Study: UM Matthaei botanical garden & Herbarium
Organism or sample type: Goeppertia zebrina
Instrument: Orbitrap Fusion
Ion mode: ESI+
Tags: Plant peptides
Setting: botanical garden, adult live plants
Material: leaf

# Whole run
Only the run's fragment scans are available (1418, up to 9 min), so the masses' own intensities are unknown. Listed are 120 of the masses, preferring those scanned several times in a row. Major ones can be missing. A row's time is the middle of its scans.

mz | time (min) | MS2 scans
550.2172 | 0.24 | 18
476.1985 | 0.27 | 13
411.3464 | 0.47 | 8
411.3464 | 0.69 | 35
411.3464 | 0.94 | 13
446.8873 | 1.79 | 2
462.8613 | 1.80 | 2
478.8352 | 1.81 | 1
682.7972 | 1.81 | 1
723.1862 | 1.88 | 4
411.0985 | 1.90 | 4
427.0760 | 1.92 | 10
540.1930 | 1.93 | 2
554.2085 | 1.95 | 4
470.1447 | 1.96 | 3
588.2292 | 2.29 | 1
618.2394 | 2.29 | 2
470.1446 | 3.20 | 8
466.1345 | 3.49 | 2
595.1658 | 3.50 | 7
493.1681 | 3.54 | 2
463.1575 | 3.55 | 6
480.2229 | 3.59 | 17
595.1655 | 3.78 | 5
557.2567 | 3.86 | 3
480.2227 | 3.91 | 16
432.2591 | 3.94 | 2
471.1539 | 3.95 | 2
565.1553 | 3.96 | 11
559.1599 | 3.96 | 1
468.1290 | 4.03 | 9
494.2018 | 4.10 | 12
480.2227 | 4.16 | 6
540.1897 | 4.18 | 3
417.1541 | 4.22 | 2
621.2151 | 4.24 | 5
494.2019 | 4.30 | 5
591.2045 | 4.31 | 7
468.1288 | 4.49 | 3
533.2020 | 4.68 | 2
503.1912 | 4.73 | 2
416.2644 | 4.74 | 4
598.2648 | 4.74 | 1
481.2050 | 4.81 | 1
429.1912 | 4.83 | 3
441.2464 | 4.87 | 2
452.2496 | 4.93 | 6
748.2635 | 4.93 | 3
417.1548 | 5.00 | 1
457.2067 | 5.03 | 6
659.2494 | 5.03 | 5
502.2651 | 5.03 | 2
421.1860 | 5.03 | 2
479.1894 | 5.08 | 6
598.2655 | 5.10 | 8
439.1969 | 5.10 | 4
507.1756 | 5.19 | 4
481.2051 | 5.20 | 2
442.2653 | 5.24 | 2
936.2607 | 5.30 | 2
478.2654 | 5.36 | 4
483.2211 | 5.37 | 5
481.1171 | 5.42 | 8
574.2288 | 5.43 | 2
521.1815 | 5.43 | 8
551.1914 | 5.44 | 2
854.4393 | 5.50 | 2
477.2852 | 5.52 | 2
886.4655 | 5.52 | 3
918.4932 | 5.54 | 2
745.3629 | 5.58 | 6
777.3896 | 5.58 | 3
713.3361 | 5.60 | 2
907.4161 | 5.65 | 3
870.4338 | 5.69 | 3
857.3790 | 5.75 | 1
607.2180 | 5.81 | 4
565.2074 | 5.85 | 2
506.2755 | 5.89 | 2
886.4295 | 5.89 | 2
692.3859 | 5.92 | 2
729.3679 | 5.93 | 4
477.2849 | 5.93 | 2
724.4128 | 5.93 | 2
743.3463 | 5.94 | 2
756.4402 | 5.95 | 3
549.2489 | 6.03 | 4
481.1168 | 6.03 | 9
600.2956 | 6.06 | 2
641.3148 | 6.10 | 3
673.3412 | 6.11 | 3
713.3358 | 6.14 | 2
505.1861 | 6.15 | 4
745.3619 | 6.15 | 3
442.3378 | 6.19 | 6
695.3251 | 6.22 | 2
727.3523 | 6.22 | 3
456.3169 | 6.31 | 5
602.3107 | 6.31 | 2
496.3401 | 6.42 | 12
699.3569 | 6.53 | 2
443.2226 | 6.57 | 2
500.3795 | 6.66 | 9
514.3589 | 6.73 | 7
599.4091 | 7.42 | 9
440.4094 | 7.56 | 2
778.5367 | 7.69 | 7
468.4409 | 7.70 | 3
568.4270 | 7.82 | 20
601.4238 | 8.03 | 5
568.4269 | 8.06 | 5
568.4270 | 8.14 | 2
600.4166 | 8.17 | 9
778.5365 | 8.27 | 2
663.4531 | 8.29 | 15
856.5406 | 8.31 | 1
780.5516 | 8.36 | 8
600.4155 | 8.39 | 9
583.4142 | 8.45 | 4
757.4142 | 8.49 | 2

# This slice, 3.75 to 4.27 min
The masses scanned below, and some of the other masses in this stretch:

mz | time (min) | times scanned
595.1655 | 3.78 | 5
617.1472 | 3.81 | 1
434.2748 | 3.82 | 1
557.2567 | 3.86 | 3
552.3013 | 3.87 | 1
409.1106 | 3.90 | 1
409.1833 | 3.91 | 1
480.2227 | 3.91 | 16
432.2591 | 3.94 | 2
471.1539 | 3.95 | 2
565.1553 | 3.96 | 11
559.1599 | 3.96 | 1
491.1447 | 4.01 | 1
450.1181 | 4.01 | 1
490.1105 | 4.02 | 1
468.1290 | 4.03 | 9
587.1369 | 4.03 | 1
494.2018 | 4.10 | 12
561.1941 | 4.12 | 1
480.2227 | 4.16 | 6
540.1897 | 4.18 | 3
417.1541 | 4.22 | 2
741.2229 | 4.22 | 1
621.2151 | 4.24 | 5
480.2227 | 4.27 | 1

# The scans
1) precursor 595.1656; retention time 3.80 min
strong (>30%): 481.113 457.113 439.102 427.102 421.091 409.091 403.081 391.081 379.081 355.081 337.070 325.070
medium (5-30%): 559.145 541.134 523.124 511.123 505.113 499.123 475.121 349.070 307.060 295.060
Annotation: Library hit: Vicenin 2; C27H30O15; [M+H]+; O=c1cc(-c2ccc(O)cc2)oc2c(C3OC(CO)C(O)C(O)C3O)c(O)c(C3OC(CO)C(O)C(O)C3O)c(O)c12. Belongs to Phenylpropanoids and polyketides / Flavonoids.
Peak assignments: m/z 295.060 C17H11O5+; m/z 307.060 C18H11O5+; m/z 325.070 C18H13O6+; m/z 337.070 C19H13O6+; m/z 355.081 C19H15O7+; m/z 427.102 C22H19O9+; m/z 457.113 C23H21O10+; m/z 481.113 C25H21O10+; m/z 499.123 C25H23O11+; m/z 505.113 C27H21O10+; m/z 511.123 C26H23O11+; m/z 523.124 C27H23O11+; m/z 541.134 C27H25O12+ (3 H2O lost); m/z 559.145 C27H27O13+ (2 H2O lost)

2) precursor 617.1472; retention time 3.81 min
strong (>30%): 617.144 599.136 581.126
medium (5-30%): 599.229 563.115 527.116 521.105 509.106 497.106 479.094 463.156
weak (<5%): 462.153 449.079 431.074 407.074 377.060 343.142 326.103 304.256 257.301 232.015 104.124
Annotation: Elutes with scan 1, and the two masses fit one molecule, C27H30O15, as [M+H]+ there and [M+Na]+ here. From this scan alone: The ion is best explained as C27H33BrF3N2O6+.
Peak assignments: m/z 509.106 C24H25BrF3N2O2+; m/z 521.105 C25H25BrF3N2O2+; m/z 563.115 C27H27BrF3N2O3+ (3 H2O lost); m/z 581.126 C27H29BrF3N2O4+ (2 H2O lost); m/z 599.136 C27H31BrF3N2O5+ (H2O lost); m/z 617.144 C27H33BrF3N2O6+ precursor

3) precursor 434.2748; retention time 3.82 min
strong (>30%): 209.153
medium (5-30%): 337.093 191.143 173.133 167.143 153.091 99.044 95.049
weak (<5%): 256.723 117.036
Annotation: C21H40NO8+; most likely C21H36O8 as [M+NH4]+. No structure assigned.
Peak assignments: m/z 95.049 C6H7O+; m/z 99.044 C5H7O2+; m/z 153.091 C9H13O2+; m/z 167.143 C11H19O+; m/z 173.133 C13H17+; m/z 191.143 C13H19O+; m/z 209.153 C13H21O2+

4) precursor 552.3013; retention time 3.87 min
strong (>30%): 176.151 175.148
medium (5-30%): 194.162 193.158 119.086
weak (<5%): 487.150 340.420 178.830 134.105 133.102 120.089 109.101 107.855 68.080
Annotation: C25H46NO12+; most likely C25H42O12 as [M+NH4]+. No structure assigned.
Peak assignments: m/z 119.086 C9H11+; m/z 175.148 C13H19+; m/z 193.158 C13H21O+
Chance of each structure for C25H42O12 [M+NH4]+: 3-hydroxy-beta-ionol 3-[glucosyl-(1->6)-glucoside], CC1=C(C=CC(C)O)C(C)(C)CC(OC2OC(COC3OC(CO)C(O)C(O)C3O)C(O)C(O)C2O)C1 0.06; CC1=C(C=CC(C)OC2OC(CO)C(O)C(O)C2O)C(C)(C)CC(OC2OC(CO)C(O)C(O)C2O)C1 0.04; other 0.90

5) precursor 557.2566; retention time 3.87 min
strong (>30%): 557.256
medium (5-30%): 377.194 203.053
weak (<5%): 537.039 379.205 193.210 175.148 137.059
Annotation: Comes out with scan 4, and together they fit one molecule, C25H42O12, as [M+NH4]+ there and [M+Na]+ here. Tentatively CC1=C(C=CC(C)OC2OC(CO)C(O)C(O)C2O)C(C)(C)CC(OC2OC(CO)C(O)C(O)C2O)C1 or a related isomer (C25H42O12, [M+Na]+). Likely class: Prenol lipids.
Peak assignments: m/z 137.059 C8H9O2+; m/z 175.148 C13H19+; m/z 203.053 C6H12NaO6+; m/z 377.194 C19H30NaO6+; m/z 557.256 C25H42NaO12+ precursor

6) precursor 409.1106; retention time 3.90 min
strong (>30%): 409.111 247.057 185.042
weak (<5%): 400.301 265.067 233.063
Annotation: Tentatively Sinapic acid O-glucoside, COc1cc(C=CC(=O)O)cc(OC)c1OC1OC(CO)C(O)C(O)C1O or a related isomer (C17H22O10, [M+Na]+).
Peak assignments: m/z 185.042 C6H10NaO5+; m/z 247.057 C11H12NaO5+; m/z 409.111 C17H22NaO10+ precursor

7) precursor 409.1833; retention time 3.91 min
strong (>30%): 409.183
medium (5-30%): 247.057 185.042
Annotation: Ion formula probably C19H30NaO8+.
Peak assignments: m/z 185.042 C6H10NaO5+; m/z 247.057 C11H12NaO5+; m/z 409.183 C19H30NaO8+ precursor

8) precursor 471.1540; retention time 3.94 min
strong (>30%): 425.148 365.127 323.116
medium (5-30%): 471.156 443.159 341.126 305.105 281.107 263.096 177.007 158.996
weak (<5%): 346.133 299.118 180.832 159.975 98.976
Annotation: Tentative formulas, best first: C19H27N4O8S+, score 0.18. Losses from the precursor: CO to 443.159, CH2O2 to 425.148.

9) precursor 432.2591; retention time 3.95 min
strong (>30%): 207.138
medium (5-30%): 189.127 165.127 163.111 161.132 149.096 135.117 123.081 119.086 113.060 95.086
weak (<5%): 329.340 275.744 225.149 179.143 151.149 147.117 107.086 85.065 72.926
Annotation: C21H38NO8+; most likely C21H34O8 as [M+NH4]+. No structure assigned.
Peak assignments: m/z 85.065 C5H9O+; m/z 95.086 C7H11+; m/z 113.060 C6H9O2+; m/z 119.086 C9H11+; m/z 123.081 C8H11O+; m/z 135.117 C10H15+; m/z 147.117 C11H15+; m/z 149.096 C10H13O+; m/z 161.132 C12H17+; m/z 163.111 C11H15O+; m/z 165.127 C11H17O+; m/z 189.127 C13H17O+; m/z 207.138 C13H19O2+; m/z 225.149 C13H21O3+

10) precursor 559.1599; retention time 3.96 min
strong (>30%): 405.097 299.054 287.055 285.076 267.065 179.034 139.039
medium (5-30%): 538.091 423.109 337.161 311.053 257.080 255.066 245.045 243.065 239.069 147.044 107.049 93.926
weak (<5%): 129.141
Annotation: Ion formula probably C31H27O10+.
Peak assignments: m/z 107.049 C7H7O+; m/z 139.039 C7H7O3+; m/z 147.044 C9H7O2+; m/z 179.034 C9H7O4+; m/z 243.065 C14H11O4+; m/z 245.045 C13H9O5+; m/z 255.066 C15H11O4+; m/z 257.080 C15H13O4+; m/z 267.065 C16H11O4+; m/z 285.076 C16H13O5+; m/z 287.055 C15H11O6+; m/z 299.054 C16H11O6+; m/z 405.097 C23H17O7+; m/z 423.109 C23H19O8+
Chance of each structure for C31H26O10 [M+H]+: COc1cc(O)c2c(c1)OC1(c3ccc(O)cc3)Oc3cc(O)c4c(c3C2C1O)OC(c1ccc(O)cc1)C(O)C4 0.10; other 0.90

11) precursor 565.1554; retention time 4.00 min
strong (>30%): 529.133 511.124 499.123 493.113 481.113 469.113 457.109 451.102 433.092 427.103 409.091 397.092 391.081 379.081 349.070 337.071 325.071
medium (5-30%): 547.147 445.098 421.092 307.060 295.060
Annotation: Ion formula C26H29O14+; adduct and structure open. Likely class: Flavonoids.
Peak assignments: m/z 295.060 C17H11O5+; m/z 307.060 C18H11O5+; m/z 325.071 C18H13O6+; m/z 337.071 C19H13O6+; m/z 397.092 C21H17O8+; m/z 421.092 C23H17O8+; m/z 427.103 C22H19O9+; m/z 433.092 C24H17O8+; m/z 445.098 C18H21O13+; m/z 451.102 C24H19O9+; m/z 469.113 C24H21O10+; m/z 481.113 C25H21O10+; m/z 493.113 C26H21O10+; m/z 499.123 C25H23O11+; m/z 511.124 C26H23O11+ (3 H2O lost); m/z 529.133 C26H25O12+ (2 H2O lost); m/z 547.147 C26H27O13+ (H2O lost)

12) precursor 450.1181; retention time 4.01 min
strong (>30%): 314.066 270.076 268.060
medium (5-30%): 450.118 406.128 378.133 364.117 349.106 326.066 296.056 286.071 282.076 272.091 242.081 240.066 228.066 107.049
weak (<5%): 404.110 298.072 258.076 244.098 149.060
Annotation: Ion formula probably C24H20NO8+. Another ion of the same compound would help confirm this.
Peak assignments: m/z 107.049 C7H7O+; m/z 149.060 C9H9O2+; m/z 228.066 C13H10NO3+; m/z 240.066 C14H10NO3+; m/z 242.081 C14H12NO3+; m/z 244.098 C14H14NO3+; m/z 258.076 C14H12NO4+; m/z 268.060 C15H10NO4+; m/z 270.076 C15H12NO4+; m/z 272.091 C15H14NO4+; m/z 282.076 C16H12NO4+; m/z 286.071 C15H12NO5+; m/z 296.056 C16H10NO5+; m/z 298.072 C16H12NO5+; m/z 314.066 C16H12NO6+; m/z 326.066 C17H12NO6+; m/z 349.106 C21H17O5+; m/z 364.117 C21H18NO5+ (C3H2O3 lost); m/z 378.133 C22H20NO5+ (C2O3 lost); m/z 406.128 C23H20NO6+ (CO2 lost); m/z 450.118 C24H20NO8+ precursor

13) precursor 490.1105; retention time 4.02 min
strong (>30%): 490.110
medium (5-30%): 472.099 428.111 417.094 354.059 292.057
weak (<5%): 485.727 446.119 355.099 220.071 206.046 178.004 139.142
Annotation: Ion formula probably C24H21NNaO9+. Another ion of the same compound would help confirm this.
Peak assignments: m/z 206.046 C10H8NO4+; m/z 292.057 C15H11NNaO4+; m/z 354.059 C16H13NNaO7+; m/z 417.094 C22H18NaO7+ (C2H3NO2 lost); m/z 428.111 C23H19NNaO6+ (CH2O3 lost); m/z 446.119 C23H21NNaO7+ (CO2 lost); m/z 472.099 C24H19NNaO8+ (H2O lost); m/z 490.110 C24H21NNaO9+ precursor

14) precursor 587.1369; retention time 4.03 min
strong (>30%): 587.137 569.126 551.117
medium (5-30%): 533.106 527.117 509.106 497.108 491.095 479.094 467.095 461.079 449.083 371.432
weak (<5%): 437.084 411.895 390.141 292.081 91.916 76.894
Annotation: [M+Na]+ of C26H28O14; best candidate, uncertain: Schaftoside, O=c1cc(-c2ccc(O)cc2)oc2c(C3OCC(O)C(O)C3O)c(O)c(C3OC(CO)C(O)C(O)C3O)c(O)c12. Likely class: Flavonoids.
Peak assignments: m/z 437.084 C21H18NaO9+; m/z 449.083 C22H18NaO9+; m/z 467.095 C22H20NaO10+; m/z 479.094 C23H20NaO10+; m/z 527.117 C24H24NaO12+ (C2H4O2 lost); m/z 569.126 C26H26NaO13+ (H2O lost); m/z 587.137 C26H28NaO14+ precursor
Chance of each structure for C26H28O14 [M+Na]+: Schaftoside, O=c1cc(-c2ccc(O)cc2)oc2c(C3OCC(O)C(O)C3O)c(O)c(C3OC(CO)C(O)C(O)C3O)c(O)c12 0.62; Isoschaftoside, O=c1cc(-c2ccc(O)cc2)oc2c(C3OC(CO)C(O)C(O)C3O)c(O)c(C3OCC(O)C(O)C3O)c(O)c12 0.11; COc1ccc(-c2cc(=O)c3c(O)c(C4OCC(O)C(O)C4O)c(O)c(C4OCC(O)C(O)C4O)c3o2)cc1O 0.03; other 0.24

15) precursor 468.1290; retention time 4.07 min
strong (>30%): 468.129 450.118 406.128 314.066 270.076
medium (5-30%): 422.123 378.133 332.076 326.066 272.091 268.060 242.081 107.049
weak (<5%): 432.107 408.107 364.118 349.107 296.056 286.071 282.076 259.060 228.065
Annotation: Ion formula probably C24H22NO9+.
Peak assignments: m/z 107.049 C7H7O+; m/z 242.081 C14H12NO3+; m/z 268.060 C15H10NO4+; m/z 270.076 C15H12NO4+; m/z 272.091 C15H14NO4+; m/z 286.071 C15H12NO5+; m/z 314.066 C16H12NO6+; m/z 326.066 C17H12NO6+; m/z 332.076 C16H14NO7+; m/z 364.118 C21H18NO5+; m/z 378.133 C22H20NO5+ (C2H2O4 lost); m/z 406.128 C23H20NO6+ (CH2O3 lost); m/z 408.107 C22H18NO7+ (C2H4O2 lost); m/z 422.123 C23H20NO7+ (CH2O2 lost); m/z 432.107 C24H18NO7+ (2 H2O lost); m/z 450.118 C24H20NO8+ (H2O lost); m/z 468.129 C24H22NO9+ precursor

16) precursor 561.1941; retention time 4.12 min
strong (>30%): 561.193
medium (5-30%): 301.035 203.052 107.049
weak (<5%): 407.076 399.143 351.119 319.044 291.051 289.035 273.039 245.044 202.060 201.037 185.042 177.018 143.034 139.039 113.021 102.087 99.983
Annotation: Tentatively COc1ccc(C(OC2OC(CO)C(O)C(O)C2O)C(CO)Oc2ccc(C=CCO)cc2OC)cc1O or a related isomer (C26H34O12, [M+Na]+).
Peak assignments: m/z 107.049 C7H7O+; m/z 113.021 C3H6NaO3+; m/z 139.039 C7H7O3+; m/z 143.034 C6H7O4+; m/z 177.018 C9H5O4+; m/z 185.042 C6H10NaO5+; m/z 201.037 C6H10NaO6+; m/z 202.060 C10H11NaO3+•; m/z 203.052 C6H12NaO6+; m/z 245.044 C13H9O5+; m/z 273.039 C14H9O6+; m/z 289.035 C14H9O7+; m/z 291.051 C14H11O7+; m/z 301.035 C15H9O7+; m/z 351.119 C19H20NaO5+; m/z 399.143 C20H24NaO7+; m/z 561.193 C26H34NaO12+ precursor

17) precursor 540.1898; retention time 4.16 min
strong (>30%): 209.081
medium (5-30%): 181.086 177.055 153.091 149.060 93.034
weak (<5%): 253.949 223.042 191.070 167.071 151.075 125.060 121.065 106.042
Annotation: Tentative formulas, best first: C19H35NNaO15+, score 0.38; C25H34NO10S+, score 0.27; C21H34NO15+, score 0.19. Small ions: 93.034 C6H5O+.

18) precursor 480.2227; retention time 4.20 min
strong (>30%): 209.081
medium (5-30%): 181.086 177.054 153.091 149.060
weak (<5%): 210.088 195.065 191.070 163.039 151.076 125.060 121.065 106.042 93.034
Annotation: C24H34NO9+; most likely C24H30O9 as [M+NH4]+. No structure assigned.
Peak assignments: m/z 93.034 C6H5O+; m/z 149.060 C9H9O2+; m/z 153.091 C9H13O2+; m/z 177.054 C10H9O3+; m/z 181.086 C10H13O3+; m/z 209.081 C11H13O4+

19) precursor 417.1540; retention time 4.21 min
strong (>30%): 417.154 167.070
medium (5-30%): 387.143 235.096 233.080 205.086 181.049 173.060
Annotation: Ion formula C22H25O8+; adduct and structure open. Likely class: Furanoid lignans.
Peak assignments: m/z 167.070 C9H11O3+; m/z 173.060 C11H9O2+; m/z 181.049 C9H9O4+; m/z 205.086 C12H13O3+; m/z 233.080 C13H13O4+; m/z 235.096 C13H15O4+; m/z 387.143 C21H23O7+ (CH2O lost); m/z 417.154 C22H25O8+ precursor

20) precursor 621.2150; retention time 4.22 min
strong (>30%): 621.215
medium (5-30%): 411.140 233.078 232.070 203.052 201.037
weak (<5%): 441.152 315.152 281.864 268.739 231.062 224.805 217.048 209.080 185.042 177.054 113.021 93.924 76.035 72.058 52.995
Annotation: C28H38NaO14+; most likely C28H38O14 as [M+Na]+. No structure assigned.
Peak assignments: m/z 113.021 C3H6NaO3+; m/z 185.042 C6H10NaO5+; m/z 201.037 C6H10NaO6+; m/z 203.052 C6H12NaO6+; m/z 209.080 C11H13O4+; m/z 217.048 C10H10NaO4+; m/z 232.070 C11H13NaO4+•; m/z 233.078 C11H14NaO4+; m/z 411.140 C21H24NaO7+; m/z 441.152 C22H26NaO8+; m/z 621.215 C28H38NaO14+ precursor
Chance of each structure for C28H38O14 [M+Na]+: COc1cc(C(OC2OC(CO)C(O)C(O)C2O)C(CO)Oc2c(OC)cc(C=CCO)cc2OC)cc(OC)c1O 0.49; COc1cc(C(O)C(COC2OC(CO)C(O)C(O)C2O)Oc2c(OC)cc(CC=CO)cc2OC)cc(OC)c1O 0.10; COc1cc(C(O)C(COC2C(O)OC(CO)C(O)C2O)Oc2c(OC)cc(C=CCO)cc2OC)cc(OC)c1O 0.04; other 0.37

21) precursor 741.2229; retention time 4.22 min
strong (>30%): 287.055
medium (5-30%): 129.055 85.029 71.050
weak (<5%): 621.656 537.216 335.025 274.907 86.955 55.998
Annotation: C33H41O19+; most likely C33H40O19 as [M+H]+. No structure assigned. Likely class: Flavonoids.
Peak assignments: m/z 71.050 C4H7O+; m/z 85.029 C4H5O2+; m/z 129.055 C6H9O3+; m/z 287.055 C15H11O6+
Chance of each structure for C33H40O19 [M+H]+: Kaempferol-3-Glucoside-2''-Rhamnoside-7-Rhamnoside, CC1OC(Oc2cc(O)c3c(=O)c(OC4OC(CO)C(O)C(O)C4OC4OC(C)C(O)C(O)C4O)c(-c4ccc(O)cc4)oc3c2)C(O)C(O)C1O 0.16; CC1OC(Oc2cc(O)c3c(=O)c(OC4OC(C)C(O)C(O)C4OC4OC(CO)C(O)C(O)C4O)c(-c4ccc(O)cc4)oc3c2)C(O)C(O)C1O 0.10; CC1OC(Oc2c(-c3ccc(O)cc3)oc3cc(OC4OC(CO)C(O)C(O)C4OC4OC(C)C(O)C(O)C4O)cc(O)c3c2=O)C(O)C(O)C1O 0.09; CC1OC(Oc2cc(O)c3c(=O)c(OC4OC(C)C(OC5OC(CO)C(O)C(O)C5O)C(O)C4O)c(-c4ccc(O)cc4)oc3c2)C(O)C(O)C1O 0.08; other 0.57

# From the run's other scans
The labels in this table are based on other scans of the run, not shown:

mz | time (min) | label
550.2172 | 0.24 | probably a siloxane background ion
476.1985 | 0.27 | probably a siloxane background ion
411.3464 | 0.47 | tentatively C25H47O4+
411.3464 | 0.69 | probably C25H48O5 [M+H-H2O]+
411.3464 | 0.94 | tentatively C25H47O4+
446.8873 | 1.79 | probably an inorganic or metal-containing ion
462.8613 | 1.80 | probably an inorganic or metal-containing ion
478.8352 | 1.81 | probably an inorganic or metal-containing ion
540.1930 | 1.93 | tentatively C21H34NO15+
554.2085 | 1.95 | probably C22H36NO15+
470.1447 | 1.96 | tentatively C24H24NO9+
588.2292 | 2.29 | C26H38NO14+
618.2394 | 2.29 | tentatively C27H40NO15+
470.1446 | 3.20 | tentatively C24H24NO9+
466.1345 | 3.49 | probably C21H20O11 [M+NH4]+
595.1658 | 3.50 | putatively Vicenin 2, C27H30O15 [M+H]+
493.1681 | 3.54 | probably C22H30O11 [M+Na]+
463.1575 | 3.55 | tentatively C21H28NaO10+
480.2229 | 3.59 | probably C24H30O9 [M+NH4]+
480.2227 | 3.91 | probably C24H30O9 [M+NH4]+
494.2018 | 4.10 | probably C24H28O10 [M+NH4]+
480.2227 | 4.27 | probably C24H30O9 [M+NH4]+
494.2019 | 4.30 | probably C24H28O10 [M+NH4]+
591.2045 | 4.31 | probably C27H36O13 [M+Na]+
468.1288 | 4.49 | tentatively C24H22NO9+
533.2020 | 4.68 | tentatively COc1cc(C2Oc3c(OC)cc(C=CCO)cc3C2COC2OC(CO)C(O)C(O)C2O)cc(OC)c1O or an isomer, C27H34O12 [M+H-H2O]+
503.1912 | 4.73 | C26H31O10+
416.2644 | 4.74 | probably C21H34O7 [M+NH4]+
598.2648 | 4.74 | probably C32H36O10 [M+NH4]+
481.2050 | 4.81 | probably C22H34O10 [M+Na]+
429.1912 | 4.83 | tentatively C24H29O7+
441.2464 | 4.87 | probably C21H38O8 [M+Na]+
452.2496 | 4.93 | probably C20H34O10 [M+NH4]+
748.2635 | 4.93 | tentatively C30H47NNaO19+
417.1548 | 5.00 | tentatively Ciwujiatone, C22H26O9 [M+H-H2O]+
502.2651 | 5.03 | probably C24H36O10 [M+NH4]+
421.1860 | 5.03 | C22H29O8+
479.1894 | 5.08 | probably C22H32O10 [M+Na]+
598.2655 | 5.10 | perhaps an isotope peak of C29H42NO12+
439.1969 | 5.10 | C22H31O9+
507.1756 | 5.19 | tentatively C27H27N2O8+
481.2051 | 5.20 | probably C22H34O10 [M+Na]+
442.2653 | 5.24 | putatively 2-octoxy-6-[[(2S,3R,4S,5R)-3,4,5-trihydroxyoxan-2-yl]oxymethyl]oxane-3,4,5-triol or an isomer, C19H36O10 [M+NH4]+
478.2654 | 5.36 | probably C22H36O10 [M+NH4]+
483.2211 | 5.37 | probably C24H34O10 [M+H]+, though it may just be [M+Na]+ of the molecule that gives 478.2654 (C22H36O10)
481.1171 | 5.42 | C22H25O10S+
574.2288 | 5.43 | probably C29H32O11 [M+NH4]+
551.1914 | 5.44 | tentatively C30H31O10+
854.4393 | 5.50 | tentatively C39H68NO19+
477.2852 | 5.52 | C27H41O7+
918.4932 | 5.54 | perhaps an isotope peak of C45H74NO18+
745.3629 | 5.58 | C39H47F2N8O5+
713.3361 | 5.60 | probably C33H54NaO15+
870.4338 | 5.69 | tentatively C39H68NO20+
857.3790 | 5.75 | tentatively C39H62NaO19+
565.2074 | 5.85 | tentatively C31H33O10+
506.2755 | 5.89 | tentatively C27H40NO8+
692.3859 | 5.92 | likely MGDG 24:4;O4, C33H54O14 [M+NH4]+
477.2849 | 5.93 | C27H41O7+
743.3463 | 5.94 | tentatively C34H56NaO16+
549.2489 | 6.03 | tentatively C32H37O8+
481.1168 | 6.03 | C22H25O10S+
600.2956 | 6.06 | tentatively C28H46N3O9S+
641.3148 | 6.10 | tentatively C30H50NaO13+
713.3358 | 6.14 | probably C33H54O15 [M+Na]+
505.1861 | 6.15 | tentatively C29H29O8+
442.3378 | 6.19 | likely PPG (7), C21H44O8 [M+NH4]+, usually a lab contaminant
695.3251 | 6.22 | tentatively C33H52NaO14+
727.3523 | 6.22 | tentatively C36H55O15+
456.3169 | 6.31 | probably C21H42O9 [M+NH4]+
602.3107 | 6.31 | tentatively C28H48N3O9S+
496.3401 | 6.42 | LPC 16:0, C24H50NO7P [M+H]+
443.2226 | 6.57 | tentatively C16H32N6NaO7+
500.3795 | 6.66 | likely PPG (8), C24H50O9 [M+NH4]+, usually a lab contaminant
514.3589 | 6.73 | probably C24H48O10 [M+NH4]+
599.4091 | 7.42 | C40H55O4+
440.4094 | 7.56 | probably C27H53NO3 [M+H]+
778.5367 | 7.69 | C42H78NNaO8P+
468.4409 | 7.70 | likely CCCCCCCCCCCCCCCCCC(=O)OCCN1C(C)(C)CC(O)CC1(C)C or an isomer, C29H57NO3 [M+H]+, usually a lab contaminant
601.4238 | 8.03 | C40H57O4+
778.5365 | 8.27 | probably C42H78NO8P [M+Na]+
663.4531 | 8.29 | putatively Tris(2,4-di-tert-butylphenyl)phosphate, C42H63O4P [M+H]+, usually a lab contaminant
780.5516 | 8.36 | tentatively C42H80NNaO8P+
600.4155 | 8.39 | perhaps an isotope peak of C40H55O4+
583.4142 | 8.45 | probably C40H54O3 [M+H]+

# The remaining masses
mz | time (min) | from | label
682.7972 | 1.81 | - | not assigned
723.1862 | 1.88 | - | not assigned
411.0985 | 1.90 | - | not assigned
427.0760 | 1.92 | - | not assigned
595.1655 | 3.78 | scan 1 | putatively Vicenin 2, C27H30O15 [M+H]+
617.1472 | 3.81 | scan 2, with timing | C27H33BrF3N2O6+, though it may just be [M+Na]+ of the molecule that gives 595.1655 (putatively Vicenin 2)
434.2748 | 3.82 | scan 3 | probably C21H36O8 [M+NH4]+
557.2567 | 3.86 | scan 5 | tentatively CC1=C(C=CC(C)OC2OC(CO)C(O)C(O)C2O)C(C)(C)CC(OC2OC(CO)C(O)C(O)C2O)C1 or an isomer, C25H42O12 [M+Na]+
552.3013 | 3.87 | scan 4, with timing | probably [M+NH4]+ of the molecule that gives 557.2567 (C25H42O12)
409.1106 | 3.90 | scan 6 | tentatively Sinapic acid O-glucoside or an isomer, C17H22O10 [M+Na]+
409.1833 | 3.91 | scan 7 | tentatively C19H30NaO8+
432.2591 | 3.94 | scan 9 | probably C21H34O8 [M+NH4]+
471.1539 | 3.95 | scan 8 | not assigned
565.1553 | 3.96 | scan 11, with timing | probably [M+H]+ of the molecule that gives 587.1369 (tentatively Schaftoside)
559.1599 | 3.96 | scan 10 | tentatively C31H27O10+
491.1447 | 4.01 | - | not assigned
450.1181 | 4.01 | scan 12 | tentatively C24H20NO8+
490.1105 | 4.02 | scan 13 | tentatively C24H21NNaO9+
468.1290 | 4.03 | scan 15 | tentatively C24H22NO9+
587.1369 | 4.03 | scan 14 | tentatively Schaftoside, C26H28O14 [M+Na]+
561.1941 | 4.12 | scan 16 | tentatively COc1ccc(C(OC2OC(CO)C(O)C(O)C2O)C(CO)Oc2ccc(C=CCO)cc2OC)cc1O or an isomer, C26H34O12 [M+Na]+
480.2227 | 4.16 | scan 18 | probably C24H30O9 [M+NH4]+
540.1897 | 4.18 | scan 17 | not assigned
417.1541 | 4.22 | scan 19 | C22H25O8+
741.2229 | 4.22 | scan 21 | probably C33H40O19 [M+H]+
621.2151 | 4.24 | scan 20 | probably C28H38O14 [M+Na]+
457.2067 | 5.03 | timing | probably [M+H]+ of the molecule that gives 479.1894 (C22H32O10)
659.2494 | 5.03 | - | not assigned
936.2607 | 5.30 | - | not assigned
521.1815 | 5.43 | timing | probably [M+H-2H2O]+ of the molecule that gives 574.2288 (C29H32O11)
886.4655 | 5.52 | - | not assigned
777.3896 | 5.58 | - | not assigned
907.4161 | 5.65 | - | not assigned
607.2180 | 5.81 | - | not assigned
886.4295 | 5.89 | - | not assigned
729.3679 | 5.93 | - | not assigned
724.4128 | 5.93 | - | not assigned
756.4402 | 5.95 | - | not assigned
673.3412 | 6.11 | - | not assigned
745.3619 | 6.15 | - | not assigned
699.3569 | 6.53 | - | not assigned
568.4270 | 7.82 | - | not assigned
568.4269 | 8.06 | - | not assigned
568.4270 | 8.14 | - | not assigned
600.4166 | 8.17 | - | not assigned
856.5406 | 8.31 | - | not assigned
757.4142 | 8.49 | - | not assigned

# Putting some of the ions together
- At 3.86 min, 2 masses probably come from one molecule, tentatively CC1=C(C=CC(C)OC2OC(CO)C(O)C(O)C2O)C(C)(C)CC(OC2OC(CO)C(O)C(O)C2O)C1 or an isomer (C25H42O12): 557.2567 [M+Na]+ and 552.3013 [M+NH4]+.
- At 4.03 min, 2 masses probably come from one molecule, tentatively Schaftoside (C26H28O14): 587.1369 [M+Na]+ and 565.1553 [M+H]+.
- At 5.08 min, 2 masses probably come from one molecule, C22H32O10: 479.1894 [M+Na]+ and 457.2067 [M+H]+.
- At 5.43 min, 2 masses probably come from one molecule, C29H32O11: 574.2288 [M+NH4]+ and 521.1815 [M+H-2H2O]+.